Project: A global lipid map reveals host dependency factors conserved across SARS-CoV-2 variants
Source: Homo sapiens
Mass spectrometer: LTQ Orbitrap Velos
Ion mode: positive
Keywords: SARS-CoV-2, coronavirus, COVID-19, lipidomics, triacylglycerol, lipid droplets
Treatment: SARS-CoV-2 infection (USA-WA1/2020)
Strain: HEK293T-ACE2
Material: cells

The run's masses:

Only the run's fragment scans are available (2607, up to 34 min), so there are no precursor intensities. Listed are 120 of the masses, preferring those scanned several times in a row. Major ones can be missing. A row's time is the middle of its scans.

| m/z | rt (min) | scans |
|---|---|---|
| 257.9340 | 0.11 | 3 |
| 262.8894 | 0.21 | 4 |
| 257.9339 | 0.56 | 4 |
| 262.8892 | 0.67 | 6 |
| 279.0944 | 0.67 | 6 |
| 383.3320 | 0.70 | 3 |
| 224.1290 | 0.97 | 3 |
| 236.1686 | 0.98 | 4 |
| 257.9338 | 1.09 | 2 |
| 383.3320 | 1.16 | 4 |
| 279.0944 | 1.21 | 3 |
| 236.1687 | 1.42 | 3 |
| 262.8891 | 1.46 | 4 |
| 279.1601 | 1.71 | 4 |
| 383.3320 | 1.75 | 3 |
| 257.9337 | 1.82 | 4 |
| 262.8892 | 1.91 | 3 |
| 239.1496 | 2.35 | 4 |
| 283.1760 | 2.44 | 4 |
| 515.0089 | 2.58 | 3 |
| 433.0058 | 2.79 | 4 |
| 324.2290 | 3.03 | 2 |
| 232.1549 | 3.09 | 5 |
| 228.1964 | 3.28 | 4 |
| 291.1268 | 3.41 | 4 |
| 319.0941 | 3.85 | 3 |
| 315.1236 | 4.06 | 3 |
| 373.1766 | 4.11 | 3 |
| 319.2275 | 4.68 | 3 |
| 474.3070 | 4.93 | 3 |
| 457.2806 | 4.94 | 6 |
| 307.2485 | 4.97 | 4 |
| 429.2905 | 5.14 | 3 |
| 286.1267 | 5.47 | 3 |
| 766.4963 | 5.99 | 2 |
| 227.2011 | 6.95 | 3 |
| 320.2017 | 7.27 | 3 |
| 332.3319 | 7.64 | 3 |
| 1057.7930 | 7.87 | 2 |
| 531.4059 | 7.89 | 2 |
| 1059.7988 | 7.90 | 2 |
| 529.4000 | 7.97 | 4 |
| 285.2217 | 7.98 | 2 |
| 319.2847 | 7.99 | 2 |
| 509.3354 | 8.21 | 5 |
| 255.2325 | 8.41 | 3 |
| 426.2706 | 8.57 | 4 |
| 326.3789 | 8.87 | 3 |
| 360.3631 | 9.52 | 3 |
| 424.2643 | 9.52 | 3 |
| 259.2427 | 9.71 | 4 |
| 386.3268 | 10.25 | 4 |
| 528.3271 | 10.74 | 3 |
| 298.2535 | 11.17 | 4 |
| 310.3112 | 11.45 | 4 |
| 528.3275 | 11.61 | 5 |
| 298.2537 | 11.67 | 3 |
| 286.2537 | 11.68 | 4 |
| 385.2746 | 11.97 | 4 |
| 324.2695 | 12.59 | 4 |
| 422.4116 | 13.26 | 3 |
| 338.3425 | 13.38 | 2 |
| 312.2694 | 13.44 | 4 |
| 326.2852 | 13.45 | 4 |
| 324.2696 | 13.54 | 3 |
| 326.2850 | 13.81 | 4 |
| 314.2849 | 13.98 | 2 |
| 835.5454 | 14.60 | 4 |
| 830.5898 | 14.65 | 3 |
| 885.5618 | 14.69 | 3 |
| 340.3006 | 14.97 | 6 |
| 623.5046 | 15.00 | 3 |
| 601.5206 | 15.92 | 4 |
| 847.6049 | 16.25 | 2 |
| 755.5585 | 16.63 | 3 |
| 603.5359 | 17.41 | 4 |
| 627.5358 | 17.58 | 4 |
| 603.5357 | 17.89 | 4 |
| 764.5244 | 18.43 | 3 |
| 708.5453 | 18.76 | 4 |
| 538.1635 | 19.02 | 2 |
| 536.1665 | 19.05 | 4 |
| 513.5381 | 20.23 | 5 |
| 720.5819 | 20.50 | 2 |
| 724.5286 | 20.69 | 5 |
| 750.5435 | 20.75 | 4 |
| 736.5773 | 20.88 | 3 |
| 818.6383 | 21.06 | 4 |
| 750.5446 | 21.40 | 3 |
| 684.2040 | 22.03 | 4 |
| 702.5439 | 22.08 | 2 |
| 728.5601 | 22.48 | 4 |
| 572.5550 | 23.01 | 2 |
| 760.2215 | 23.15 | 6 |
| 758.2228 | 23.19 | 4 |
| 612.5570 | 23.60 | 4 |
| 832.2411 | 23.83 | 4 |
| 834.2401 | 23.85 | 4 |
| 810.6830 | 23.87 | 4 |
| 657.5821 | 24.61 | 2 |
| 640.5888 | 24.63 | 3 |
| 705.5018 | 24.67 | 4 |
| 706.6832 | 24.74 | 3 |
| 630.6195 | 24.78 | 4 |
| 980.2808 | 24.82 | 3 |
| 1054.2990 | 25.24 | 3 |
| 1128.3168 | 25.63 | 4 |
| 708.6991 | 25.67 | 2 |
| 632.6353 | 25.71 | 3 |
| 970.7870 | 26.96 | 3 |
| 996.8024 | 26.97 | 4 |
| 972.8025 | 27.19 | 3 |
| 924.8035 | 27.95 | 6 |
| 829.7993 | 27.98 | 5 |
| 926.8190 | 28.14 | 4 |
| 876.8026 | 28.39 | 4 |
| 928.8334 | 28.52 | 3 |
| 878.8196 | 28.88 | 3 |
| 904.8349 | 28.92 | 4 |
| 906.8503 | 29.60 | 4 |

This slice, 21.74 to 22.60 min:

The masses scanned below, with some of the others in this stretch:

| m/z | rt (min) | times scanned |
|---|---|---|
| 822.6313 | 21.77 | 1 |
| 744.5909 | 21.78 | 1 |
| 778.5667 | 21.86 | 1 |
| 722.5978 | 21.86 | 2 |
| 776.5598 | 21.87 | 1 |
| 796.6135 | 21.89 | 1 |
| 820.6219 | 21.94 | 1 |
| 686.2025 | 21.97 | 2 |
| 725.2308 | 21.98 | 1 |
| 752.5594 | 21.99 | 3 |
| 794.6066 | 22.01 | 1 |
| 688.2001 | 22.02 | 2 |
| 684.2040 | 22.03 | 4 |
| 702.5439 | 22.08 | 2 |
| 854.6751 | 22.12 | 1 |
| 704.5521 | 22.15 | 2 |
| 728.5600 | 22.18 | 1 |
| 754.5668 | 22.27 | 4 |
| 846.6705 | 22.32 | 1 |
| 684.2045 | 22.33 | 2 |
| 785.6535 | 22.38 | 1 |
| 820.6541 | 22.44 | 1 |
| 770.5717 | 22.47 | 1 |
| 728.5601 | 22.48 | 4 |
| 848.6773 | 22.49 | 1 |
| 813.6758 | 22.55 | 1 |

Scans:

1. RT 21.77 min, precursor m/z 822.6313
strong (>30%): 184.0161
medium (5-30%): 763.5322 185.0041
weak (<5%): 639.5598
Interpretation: Tentatively the lipid PC O-40:6 (C48H86NO7P, [M+H]+). What was isolated is the M+2 isotope of that ion.

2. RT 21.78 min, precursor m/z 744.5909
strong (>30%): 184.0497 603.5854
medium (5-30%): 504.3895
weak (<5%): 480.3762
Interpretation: Ion formula probably C42H83NO7P+. This scan alone may not settle the call.
Peak formulas, by exact mass:
603.5854: C37H80O3P+

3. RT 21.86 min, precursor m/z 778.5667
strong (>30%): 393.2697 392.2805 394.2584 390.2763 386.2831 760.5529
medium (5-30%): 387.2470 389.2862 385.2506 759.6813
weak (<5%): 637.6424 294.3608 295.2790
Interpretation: Ion formula probably C45H79NO7P+. What was isolated is the M+2 isotope of that ion.

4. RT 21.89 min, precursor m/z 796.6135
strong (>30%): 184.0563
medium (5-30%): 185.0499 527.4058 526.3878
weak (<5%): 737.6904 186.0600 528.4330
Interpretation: Ion formula probably C44H86NNaO7P+. What was isolated is the M+2 isotope of that ion.

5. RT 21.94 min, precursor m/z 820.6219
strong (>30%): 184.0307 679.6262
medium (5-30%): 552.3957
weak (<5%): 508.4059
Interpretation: Probably PC O-40:6, C48H86NO7P, as [M+H]+. This scan alone may not settle the call.
Peak formulas, by exact mass:
552.3957: C32H57O5P+•

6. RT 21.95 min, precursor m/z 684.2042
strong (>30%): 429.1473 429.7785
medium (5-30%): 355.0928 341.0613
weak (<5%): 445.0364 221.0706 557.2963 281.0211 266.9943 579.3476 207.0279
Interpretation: Reads as siloxane background ion. This scan alone may not settle the call.

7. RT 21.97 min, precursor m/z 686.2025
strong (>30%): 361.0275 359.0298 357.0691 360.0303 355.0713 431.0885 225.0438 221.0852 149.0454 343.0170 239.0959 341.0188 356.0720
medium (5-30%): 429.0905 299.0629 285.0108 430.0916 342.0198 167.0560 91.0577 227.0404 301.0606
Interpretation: Reads as siloxane background ion.

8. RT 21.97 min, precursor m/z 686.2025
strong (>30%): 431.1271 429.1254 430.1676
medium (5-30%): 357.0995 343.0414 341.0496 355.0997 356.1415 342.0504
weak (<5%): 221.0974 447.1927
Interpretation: Reads as siloxane background ion. This scan alone may not settle the call.

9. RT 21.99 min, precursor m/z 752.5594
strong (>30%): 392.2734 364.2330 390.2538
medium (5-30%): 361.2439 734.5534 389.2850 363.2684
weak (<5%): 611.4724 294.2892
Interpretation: Ion formula probably C43H79NO7P+.
Peak formulas, by exact mass:
363.2684: C26H35O+
389.2850: C28H37O+

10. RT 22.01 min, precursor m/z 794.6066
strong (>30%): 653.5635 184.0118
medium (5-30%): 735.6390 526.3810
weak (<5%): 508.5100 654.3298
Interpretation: Tentatively the lipid PC O-36:2 (C44H86NO7P, [M+Na]+). This scan alone may not settle the call.
Peak formulas, by exact mass:
526.3810: C30H55O5P+•

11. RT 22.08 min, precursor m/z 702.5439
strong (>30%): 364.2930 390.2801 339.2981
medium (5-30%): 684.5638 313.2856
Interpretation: Ion formula probably C39H77NO7P+. This scan alone may not settle the call. Much of the strong signal is not assigned to this ion.

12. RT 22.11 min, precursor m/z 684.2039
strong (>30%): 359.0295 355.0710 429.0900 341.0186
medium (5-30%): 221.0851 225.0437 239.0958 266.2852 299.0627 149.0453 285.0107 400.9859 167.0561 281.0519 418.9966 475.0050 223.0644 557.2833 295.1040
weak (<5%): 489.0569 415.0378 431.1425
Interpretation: Reads as siloxane background ion.

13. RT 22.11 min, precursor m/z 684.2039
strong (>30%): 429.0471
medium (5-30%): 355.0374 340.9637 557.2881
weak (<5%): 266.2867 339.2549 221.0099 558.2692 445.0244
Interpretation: Reads as siloxane background ion. This scan alone may not settle the call.

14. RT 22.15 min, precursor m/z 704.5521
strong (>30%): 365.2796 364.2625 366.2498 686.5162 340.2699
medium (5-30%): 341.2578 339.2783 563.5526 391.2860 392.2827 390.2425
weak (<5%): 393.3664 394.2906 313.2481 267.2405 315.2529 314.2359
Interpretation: Ion formula probably C39H77NO7P+. What was isolated is the M+2 isotope of that ion.

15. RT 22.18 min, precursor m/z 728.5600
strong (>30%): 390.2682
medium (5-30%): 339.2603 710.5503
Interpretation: Ion formula probably C41H79NO7P+.
Peak formulas, by exact mass:
710.5503: C41H77NO6P+

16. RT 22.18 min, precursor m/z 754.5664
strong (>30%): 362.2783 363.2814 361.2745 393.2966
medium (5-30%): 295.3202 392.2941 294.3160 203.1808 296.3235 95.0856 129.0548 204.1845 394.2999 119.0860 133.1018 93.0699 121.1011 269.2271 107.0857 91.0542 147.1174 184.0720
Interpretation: Fragments with one fitting formula: 147.1174 C11H15+, 133.1018 C10H13+, 129.0548 C6H9O3+, 121.1011 C9H13+, 119.0860 C9H11+, 107.0857 C8H11+, 95.0856 C7H11+, 93.0699 C7H9+, 91.0542 C7H7+. Formula: undetermined. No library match.

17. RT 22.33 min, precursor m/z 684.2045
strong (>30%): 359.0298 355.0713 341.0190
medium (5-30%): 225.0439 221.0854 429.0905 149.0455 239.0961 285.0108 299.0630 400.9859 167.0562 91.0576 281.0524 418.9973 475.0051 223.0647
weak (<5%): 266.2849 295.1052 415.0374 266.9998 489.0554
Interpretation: Reads as siloxane background ion.

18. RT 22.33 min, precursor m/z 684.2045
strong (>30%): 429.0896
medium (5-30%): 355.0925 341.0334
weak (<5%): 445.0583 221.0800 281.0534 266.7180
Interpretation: Reads as siloxane background ion. This scan alone may not settle the call.

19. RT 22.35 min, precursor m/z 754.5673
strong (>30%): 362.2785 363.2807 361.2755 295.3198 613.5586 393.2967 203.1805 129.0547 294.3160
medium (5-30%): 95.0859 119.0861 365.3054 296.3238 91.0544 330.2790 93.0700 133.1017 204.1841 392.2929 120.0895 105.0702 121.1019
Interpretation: Fragments with one fitting formula: 133.1017 C10H13+, 129.0547 C6H9O3+, 121.1019 C9H13+, 119.0861 C9H11+, 105.0702 C8H9+, 95.0859 C7H11+, 93.0700 C7H9+, 91.0544 C7H7+. Possible markers: 91.0544 (benzyl or tropylium). Formula: undetermined. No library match.

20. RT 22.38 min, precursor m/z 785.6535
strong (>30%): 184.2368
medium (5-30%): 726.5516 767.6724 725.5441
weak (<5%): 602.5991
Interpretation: Ion formula probably C45H90N2O6P+. Much of the strong signal is not assigned to this ion.

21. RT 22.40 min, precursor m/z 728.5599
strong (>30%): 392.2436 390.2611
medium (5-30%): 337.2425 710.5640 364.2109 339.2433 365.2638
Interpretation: Ion formula probably C41H79NO7P+. This scan alone may not settle the call.

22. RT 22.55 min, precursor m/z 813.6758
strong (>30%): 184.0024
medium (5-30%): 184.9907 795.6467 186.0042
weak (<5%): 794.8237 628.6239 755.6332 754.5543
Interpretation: Ion formula probably C47H92N2O6P+. What was isolated is the M+2 isotope of that ion.

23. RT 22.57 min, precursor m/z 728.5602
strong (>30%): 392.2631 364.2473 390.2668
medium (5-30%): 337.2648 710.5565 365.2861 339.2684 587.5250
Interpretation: Ion formula probably C41H79NO7P+. This scan alone may not settle the call.

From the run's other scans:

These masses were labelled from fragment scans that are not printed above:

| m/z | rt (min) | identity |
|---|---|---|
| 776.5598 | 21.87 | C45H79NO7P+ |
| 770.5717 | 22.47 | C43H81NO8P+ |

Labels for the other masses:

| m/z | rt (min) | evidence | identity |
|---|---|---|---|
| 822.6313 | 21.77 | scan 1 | perhaps an isotope peak of C48H87NO7P+ |
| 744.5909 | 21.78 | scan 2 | tentatively C42H83NO7P+ |
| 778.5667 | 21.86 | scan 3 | perhaps an isotope peak of C45H79NO7P+ |
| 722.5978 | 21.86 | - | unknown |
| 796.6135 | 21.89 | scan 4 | perhaps an isotope peak of C44H86NNaO7P+ |
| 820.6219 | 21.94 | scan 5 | likely PC O-40:6, C48H86NO7P [M+H]+ |
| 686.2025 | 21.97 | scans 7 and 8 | probably a siloxane background ion |
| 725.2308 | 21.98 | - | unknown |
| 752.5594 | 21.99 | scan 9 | tentatively C43H79NO7P+ |
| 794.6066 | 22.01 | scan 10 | tentatively PC O-36:2, C44H86NO7P [M+Na]+ |
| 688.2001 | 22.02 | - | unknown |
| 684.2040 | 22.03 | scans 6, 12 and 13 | probably a siloxane background ion |
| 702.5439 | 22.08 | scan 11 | tentatively C39H77NO7P+ (the spectrum may be mixed) |
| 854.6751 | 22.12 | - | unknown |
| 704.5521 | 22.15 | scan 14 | perhaps an isotope peak of C39H77NO7P+ |
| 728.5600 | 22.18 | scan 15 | tentatively C41H79NO7P+ |
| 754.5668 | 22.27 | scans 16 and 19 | unknown |
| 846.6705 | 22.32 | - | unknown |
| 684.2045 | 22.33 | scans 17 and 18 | probably a siloxane background ion |
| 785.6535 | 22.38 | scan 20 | tentatively C45H90N2O6P+ (the spectrum may be mixed) |
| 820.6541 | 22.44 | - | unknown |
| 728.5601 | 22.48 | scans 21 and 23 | tentatively C41H79NO7P+ |
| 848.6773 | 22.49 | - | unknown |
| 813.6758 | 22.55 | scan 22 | perhaps an isotope peak of C47H92N2O6P+ |